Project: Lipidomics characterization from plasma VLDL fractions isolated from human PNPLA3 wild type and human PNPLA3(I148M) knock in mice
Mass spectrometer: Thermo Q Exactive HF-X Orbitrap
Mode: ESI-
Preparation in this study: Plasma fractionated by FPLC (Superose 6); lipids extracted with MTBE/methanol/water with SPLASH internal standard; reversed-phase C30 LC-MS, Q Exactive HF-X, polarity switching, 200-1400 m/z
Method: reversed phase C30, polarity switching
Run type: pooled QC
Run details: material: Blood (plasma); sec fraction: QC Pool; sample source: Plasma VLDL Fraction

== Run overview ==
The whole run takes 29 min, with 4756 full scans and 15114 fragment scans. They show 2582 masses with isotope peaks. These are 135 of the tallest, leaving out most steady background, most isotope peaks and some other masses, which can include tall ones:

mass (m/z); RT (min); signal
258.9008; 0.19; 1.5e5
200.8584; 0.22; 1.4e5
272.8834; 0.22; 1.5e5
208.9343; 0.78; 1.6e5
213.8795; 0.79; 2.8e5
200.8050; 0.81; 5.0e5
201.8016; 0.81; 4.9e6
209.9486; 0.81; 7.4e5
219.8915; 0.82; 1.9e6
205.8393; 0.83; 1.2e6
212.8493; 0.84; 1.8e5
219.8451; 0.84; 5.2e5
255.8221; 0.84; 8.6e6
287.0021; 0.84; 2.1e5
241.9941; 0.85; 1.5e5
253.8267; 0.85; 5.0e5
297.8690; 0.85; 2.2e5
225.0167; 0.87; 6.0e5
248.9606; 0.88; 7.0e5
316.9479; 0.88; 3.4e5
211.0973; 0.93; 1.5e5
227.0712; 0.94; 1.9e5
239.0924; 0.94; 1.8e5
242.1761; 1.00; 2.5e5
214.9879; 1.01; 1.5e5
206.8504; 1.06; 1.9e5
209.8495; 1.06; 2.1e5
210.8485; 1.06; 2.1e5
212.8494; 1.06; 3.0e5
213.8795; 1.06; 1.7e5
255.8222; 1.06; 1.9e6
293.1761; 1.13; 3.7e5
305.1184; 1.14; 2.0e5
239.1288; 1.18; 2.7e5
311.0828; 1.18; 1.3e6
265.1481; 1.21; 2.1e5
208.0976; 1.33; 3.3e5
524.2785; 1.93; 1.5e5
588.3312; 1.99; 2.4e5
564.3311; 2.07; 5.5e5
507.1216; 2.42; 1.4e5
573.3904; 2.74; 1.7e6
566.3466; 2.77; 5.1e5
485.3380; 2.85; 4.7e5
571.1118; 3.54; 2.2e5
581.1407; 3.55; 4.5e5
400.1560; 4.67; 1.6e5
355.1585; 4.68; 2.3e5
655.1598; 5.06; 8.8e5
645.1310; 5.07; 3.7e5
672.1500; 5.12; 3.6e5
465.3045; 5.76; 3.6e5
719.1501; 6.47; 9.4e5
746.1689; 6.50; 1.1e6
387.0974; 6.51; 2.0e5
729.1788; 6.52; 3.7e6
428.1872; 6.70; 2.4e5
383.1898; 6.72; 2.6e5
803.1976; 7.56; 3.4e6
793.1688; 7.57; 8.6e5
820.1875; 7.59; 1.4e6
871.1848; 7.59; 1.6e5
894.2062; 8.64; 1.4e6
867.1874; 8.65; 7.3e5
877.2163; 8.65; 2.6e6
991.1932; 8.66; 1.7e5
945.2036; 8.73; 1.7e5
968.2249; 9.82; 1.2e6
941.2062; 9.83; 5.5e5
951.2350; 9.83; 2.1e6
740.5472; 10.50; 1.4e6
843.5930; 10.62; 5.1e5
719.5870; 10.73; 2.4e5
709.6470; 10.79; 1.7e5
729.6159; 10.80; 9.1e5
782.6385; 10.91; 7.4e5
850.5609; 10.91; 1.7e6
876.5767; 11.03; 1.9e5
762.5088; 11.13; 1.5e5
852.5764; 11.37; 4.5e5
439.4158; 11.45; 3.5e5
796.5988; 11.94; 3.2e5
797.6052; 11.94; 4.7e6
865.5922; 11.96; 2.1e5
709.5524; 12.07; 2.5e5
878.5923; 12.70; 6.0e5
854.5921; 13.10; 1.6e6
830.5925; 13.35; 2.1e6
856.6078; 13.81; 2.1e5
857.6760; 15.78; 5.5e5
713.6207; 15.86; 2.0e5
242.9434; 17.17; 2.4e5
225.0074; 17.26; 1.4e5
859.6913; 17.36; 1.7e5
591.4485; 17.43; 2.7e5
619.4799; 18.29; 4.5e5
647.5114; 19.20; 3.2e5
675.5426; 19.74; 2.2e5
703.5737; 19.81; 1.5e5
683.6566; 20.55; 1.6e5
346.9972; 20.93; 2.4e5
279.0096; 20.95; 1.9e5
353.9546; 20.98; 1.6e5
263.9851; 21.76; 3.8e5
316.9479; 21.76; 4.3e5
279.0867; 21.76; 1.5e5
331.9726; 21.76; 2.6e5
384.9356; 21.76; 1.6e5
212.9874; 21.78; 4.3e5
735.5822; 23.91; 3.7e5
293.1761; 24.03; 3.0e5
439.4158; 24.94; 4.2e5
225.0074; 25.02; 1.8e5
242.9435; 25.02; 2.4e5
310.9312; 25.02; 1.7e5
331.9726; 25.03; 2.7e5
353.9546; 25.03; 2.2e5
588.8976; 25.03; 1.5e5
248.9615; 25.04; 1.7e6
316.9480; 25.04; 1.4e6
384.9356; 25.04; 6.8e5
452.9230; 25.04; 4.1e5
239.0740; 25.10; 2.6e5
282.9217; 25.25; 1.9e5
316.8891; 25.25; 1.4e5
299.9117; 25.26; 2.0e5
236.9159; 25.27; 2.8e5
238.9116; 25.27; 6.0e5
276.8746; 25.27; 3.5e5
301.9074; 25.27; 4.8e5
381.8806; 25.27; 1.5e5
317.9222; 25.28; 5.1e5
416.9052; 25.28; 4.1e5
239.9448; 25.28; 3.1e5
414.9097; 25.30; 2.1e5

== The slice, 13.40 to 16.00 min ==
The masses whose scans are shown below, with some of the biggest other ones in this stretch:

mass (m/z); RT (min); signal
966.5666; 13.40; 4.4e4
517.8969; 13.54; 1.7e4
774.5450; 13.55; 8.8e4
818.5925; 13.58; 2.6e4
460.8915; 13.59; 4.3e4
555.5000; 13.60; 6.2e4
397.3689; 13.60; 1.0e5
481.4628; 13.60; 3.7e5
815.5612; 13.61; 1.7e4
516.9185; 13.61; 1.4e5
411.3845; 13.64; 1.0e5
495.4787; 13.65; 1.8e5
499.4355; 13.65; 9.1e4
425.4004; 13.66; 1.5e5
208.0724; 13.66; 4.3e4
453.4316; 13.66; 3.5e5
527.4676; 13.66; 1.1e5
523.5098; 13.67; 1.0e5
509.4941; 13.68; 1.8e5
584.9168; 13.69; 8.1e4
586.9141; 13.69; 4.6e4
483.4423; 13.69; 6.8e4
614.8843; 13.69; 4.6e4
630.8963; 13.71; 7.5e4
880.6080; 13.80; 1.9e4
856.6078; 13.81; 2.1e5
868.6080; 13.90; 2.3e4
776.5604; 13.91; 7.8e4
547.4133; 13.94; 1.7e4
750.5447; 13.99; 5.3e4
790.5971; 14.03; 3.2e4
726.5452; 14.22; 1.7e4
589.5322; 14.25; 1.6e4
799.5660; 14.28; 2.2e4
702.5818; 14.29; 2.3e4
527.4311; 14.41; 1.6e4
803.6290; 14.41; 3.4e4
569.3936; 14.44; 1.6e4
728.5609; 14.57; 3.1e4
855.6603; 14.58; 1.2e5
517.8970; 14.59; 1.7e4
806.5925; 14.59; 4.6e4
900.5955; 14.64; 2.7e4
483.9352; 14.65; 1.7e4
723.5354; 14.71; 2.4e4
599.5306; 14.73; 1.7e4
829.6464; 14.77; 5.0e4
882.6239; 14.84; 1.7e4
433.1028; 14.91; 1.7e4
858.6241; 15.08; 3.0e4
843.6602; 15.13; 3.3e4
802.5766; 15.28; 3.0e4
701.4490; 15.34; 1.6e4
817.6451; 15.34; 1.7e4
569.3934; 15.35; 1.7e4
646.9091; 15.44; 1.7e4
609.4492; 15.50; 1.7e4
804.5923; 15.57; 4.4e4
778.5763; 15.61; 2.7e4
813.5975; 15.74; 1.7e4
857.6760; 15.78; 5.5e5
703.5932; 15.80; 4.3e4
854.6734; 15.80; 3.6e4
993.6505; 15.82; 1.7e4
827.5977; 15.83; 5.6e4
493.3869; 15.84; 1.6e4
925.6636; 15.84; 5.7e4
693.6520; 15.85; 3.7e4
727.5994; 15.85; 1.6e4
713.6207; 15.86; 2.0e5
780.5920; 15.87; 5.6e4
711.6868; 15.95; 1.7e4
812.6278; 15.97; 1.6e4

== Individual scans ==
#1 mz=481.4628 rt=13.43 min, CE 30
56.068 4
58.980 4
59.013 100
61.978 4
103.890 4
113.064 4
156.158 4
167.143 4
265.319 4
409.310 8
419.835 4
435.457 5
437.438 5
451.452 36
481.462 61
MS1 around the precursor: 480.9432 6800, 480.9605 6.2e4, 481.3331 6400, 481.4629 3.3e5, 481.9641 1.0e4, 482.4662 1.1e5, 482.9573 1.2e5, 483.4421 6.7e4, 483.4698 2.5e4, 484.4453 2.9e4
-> Ion formula C31H61O3-; adduct and structure open.

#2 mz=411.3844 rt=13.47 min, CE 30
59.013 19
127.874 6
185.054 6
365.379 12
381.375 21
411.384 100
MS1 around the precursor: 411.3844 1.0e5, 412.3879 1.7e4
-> Ion formula C26H51O3-; adduct and structure open.

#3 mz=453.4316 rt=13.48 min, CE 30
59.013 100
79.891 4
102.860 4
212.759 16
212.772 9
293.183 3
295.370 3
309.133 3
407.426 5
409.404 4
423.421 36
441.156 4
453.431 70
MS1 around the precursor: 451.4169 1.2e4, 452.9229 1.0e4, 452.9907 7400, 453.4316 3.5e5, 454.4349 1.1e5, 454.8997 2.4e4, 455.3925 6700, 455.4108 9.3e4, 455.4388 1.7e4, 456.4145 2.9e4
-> Ion formula C29H57O3-; adduct and structure open.

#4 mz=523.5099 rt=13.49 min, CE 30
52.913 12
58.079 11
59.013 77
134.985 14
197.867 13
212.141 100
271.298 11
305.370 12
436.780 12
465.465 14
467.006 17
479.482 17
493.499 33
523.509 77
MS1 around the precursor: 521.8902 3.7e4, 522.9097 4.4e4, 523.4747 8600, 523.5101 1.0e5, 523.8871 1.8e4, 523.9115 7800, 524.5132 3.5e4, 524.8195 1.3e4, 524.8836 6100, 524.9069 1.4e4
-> Ion formula probably C34H67O3-.

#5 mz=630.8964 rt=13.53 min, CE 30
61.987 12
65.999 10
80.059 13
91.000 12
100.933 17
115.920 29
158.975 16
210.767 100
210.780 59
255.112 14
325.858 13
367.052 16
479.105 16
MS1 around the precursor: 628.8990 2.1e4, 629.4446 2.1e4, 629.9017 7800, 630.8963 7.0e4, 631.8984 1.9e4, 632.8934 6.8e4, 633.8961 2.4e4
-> Likely inorganic or metal-containing ion. Estimated probability 0.65.

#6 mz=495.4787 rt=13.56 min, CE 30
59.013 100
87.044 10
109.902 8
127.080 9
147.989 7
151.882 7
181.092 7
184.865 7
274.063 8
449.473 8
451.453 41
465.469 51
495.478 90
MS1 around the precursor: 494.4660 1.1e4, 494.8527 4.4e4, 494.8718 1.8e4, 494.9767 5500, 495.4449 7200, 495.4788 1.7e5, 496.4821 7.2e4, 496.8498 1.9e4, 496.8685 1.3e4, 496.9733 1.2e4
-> Ion formula C32H63O3-; adduct and structure open. Estimated probability 0.99.
Assigned peaks: 495.478 = C32H63O3- (precursor); 449.473 = C31H61O- (CH2O2 lost); 87.044 = C4H7O2-; 59.013 = C2H3O2-

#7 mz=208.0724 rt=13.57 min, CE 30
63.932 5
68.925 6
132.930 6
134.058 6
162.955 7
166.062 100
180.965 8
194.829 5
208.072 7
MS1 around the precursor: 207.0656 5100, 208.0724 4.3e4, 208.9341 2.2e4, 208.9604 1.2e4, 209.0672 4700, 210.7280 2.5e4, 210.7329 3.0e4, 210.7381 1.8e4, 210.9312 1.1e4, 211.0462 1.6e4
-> Tentative formulas, best first: C9H10N3O3- 0.23. Precursor loses C2H2O to 166.062.

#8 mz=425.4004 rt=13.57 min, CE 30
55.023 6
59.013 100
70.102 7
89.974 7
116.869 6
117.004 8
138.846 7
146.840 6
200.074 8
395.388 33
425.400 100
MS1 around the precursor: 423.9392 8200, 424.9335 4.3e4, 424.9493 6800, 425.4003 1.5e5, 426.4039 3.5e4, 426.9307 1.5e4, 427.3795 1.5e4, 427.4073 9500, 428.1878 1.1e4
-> Ion formula probably C27H53O3-.

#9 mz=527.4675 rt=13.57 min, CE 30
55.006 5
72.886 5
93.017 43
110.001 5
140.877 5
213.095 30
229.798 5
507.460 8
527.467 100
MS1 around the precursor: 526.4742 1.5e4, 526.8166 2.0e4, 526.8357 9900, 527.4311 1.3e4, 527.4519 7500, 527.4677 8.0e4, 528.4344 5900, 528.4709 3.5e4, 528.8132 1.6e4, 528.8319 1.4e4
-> Ion formula probably C32H63O5-. Another ion of the same compound would help confirm this.

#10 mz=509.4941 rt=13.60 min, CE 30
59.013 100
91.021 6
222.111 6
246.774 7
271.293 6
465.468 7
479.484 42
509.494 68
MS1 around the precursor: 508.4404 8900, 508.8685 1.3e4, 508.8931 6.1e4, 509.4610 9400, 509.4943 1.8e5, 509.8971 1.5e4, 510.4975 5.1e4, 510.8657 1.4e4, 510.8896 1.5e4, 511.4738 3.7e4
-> Ion formula probably C33H65O3-. Estimated probability 0.79.
Assigned peaks: 509.494 = C33H65O3- (precursor); 59.013 = C2H3O2-

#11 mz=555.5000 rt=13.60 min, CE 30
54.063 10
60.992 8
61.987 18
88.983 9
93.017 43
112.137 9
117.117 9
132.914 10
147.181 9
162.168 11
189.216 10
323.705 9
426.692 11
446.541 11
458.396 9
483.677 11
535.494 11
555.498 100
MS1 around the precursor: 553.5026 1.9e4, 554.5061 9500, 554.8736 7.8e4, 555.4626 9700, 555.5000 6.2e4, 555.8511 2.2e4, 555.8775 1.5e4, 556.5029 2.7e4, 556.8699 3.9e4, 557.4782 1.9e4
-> Ion formula probably C34H67O5-. Another ion of the same compound would help confirm this. Some main peaks are unassigned, so the spectrum may be mixed.

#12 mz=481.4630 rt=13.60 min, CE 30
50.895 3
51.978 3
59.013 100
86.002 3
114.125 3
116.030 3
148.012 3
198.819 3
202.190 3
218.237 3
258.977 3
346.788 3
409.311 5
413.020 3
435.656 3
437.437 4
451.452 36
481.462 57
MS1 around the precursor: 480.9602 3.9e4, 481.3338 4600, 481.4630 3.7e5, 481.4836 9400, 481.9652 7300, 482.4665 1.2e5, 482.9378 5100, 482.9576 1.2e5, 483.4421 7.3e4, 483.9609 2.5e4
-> Ion formula C31H61O3-; adduct and structure open. Estimated probability 0.99. Likely class: Fatty Acyls.
Assigned peaks: 481.462 = C31H61O3- (precursor); 451.452 = C30H59O2- (CH2O lost); 437.437 = C29H57O2- (C2H4O lost); 59.013 = C2H3O2-

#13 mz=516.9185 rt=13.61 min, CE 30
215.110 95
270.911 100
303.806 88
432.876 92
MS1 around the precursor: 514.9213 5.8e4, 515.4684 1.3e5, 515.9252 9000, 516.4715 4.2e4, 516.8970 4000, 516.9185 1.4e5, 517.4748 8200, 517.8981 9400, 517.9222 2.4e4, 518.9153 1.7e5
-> Likely inorganic or metal-containing ion. Estimated probability 0.65.

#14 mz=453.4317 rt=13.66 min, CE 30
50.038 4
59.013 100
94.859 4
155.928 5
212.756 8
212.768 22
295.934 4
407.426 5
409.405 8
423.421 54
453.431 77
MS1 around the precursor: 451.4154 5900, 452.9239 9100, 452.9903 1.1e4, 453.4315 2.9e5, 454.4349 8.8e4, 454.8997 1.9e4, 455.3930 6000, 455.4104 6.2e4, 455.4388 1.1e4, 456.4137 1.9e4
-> Ion formula C29H57O3-; adduct and structure open.

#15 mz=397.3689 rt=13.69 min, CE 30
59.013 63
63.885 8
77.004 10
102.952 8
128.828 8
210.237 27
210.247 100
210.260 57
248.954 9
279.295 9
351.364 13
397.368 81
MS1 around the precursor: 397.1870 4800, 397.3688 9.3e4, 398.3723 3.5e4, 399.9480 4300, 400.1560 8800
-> Ion formula C25H49O3-; adduct and structure open. This scan alone may not settle the call.

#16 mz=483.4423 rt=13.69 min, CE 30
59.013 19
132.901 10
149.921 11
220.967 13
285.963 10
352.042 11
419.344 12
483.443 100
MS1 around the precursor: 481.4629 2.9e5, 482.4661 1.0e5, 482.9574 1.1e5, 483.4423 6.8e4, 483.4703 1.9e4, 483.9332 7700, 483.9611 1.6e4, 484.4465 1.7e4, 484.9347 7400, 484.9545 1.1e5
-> Ion formula probably C30H59O4-. The spectrum may be mixed.

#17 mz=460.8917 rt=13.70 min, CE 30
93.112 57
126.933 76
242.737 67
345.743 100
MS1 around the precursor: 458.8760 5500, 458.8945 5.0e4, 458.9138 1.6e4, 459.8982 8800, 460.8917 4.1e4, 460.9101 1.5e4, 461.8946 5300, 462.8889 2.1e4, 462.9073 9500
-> Likely inorganic or metal-containing ion. Estimated probability 0.65.

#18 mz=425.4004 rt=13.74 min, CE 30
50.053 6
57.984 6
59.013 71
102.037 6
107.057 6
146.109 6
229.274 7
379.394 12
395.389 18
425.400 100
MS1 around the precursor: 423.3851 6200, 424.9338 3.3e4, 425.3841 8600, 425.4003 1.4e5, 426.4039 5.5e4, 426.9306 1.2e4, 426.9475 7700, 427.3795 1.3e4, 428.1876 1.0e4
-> Ion formula C27H53O3-; adduct and structure open.

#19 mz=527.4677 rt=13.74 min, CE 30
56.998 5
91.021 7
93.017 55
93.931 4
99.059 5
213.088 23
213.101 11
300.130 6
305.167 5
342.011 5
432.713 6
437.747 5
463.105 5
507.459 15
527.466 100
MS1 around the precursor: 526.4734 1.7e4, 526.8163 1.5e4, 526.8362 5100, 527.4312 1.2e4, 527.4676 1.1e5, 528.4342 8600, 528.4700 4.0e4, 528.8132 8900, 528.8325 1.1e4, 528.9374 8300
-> Ion formula C32H63O5-; adduct and structure open. Another ion of the same compound would help confirm this. Some main peaks are unassigned, so the spectrum may be mixed.

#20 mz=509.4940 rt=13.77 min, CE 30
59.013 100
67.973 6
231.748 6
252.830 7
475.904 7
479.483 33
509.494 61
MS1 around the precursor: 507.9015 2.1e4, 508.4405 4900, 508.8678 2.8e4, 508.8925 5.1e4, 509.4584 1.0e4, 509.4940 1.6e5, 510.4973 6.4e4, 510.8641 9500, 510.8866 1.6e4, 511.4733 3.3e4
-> Ion formula probably C33H65O3-. This scan alone may not settle the call.

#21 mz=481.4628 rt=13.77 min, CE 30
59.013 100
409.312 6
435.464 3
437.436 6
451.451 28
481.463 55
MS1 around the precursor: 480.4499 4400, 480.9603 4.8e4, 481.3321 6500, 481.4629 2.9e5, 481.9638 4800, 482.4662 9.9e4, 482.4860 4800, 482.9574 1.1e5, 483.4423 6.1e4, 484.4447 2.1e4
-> Ion formula C31H61O3-; adduct and structure open.

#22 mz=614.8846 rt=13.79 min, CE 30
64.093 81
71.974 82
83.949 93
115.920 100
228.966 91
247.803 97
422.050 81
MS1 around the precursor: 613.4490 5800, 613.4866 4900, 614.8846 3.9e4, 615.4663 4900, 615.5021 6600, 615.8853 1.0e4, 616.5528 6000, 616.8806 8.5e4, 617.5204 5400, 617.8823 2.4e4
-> Likely inorganic or metal-containing ion. Estimated probability 0.65.

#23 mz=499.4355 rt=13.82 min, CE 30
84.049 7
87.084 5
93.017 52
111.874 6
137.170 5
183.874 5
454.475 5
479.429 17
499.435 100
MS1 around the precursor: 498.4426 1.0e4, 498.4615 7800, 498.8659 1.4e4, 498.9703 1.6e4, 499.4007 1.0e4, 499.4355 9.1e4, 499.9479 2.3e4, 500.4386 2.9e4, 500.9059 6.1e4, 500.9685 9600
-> Ion formula probably C30H59O5-. Another ion of the same compound would help confirm this.

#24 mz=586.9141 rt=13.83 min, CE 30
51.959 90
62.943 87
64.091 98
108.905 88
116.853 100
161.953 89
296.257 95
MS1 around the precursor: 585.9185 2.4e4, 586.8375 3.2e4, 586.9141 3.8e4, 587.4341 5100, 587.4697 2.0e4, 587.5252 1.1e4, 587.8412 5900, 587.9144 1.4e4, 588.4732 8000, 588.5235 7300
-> Likely inorganic or metal-containing ion. Estimated probability 0.65.

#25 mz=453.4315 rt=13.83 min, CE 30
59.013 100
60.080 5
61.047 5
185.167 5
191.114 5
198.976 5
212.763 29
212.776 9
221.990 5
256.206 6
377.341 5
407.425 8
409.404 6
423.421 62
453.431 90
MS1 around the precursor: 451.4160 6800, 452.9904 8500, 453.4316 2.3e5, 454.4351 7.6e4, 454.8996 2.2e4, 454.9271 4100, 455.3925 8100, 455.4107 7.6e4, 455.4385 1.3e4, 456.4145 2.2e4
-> Ion formula C29H57O3-; adduct and structure open.

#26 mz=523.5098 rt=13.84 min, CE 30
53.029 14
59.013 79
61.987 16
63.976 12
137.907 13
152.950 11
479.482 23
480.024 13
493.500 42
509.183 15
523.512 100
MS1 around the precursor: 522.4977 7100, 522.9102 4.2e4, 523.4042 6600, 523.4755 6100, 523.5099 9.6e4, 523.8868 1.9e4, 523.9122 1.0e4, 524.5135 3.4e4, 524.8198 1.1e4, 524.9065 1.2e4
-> Ion formula C34H67O3-; adduct and structure open.

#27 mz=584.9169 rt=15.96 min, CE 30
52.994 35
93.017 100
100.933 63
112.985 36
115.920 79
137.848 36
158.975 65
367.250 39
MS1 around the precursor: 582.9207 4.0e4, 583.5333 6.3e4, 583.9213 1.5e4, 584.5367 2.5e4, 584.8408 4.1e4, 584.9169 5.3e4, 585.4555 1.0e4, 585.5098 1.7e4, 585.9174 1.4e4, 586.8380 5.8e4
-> Likely inorganic or metal-containing ion. Estimated probability 0.65. The spectrum may be mixed.

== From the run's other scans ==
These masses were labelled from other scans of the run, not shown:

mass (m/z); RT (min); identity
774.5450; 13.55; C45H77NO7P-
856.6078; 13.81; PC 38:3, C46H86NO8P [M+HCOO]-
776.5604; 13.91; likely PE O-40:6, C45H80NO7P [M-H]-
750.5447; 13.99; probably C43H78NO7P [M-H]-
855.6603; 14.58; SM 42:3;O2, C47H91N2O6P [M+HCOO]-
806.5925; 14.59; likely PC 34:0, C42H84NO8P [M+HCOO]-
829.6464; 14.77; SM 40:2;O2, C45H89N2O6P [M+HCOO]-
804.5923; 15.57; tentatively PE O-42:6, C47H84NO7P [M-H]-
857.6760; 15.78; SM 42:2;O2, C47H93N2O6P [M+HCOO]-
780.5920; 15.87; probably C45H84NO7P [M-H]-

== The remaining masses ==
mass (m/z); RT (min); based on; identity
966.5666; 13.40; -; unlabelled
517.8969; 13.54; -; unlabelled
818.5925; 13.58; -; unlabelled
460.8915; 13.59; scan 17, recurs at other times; probably an inorganic or metal-containing ion (perhaps background, or a peak's tail)
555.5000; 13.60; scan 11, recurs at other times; tentatively C34H67O5- (the spectrum may be mixed) (perhaps background, or a peak's tail)
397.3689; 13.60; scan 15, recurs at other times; probably C25H49O3- (perhaps background, or a peak's tail)
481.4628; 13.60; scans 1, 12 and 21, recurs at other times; probably C31H61O3- (perhaps background, or a peak's tail)
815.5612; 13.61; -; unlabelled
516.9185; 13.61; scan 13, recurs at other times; probably an inorganic or metal-containing ion (perhaps background, or a peak's tail)
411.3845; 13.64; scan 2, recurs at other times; probably C26H51O3- (perhaps background, or a peak's tail)
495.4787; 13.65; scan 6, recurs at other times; C32H63O3- (perhaps background, or a peak's tail)
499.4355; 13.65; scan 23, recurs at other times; tentatively C30H59O5- (perhaps background, or a peak's tail)
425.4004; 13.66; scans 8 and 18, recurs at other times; tentatively C27H53O3- (perhaps background, or a peak's tail)
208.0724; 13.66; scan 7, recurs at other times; unlabelled (perhaps background, or a peak's tail)
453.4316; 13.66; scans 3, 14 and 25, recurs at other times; probably C29H57O3- (perhaps background, or a peak's tail)
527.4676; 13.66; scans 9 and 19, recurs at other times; tentatively C32H63O5- (perhaps background, or a peak's tail)
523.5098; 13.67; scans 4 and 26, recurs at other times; tentatively C34H67O3- (perhaps background, or a peak's tail)
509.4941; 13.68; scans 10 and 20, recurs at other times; tentatively C33H65O3- (perhaps background, or a peak's tail)
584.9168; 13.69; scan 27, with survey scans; probably an isotope peak of 582.9198
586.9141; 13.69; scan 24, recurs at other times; probably an inorganic or metal-containing ion (perhaps background, or a peak's tail)
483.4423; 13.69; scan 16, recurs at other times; tentatively C30H59O4- (the spectrum may be mixed) (perhaps background, or a peak's tail)
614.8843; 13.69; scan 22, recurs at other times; probably an inorganic or metal-containing ion (perhaps background, or a peak's tail)
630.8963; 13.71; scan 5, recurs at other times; probably an inorganic or metal-containing ion (perhaps background, or a peak's tail)
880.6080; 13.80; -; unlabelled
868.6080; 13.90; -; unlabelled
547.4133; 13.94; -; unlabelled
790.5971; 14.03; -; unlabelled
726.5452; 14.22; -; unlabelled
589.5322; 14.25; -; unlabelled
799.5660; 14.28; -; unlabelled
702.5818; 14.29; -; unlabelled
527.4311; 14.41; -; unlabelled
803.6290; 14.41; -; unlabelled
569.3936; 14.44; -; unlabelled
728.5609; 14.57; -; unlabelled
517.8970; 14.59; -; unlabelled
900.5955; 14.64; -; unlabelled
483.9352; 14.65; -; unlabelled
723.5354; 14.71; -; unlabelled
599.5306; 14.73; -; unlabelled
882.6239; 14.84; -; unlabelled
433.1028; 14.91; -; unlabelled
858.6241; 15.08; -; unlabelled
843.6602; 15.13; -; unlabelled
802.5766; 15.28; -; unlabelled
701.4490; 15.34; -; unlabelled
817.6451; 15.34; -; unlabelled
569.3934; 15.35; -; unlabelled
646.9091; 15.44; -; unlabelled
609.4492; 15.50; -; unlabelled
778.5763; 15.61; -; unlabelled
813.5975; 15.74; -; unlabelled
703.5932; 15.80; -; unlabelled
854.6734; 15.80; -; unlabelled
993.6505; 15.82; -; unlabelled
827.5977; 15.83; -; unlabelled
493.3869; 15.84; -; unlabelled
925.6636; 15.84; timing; probably [M+HCOO+HCOONa]- of the molecule that gives 857.6760 (SM 42:2;O2)
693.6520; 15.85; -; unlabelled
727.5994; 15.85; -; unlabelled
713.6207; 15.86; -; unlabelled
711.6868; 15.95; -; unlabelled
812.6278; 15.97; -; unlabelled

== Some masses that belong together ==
- At 15.78 min, 2 masses probably come from one molecule, SM 42:2;O2 (C47H93N2O6P): 857.6760 [M+HCOO]- and 925.6636 [M+HCOO+HCOONa]-.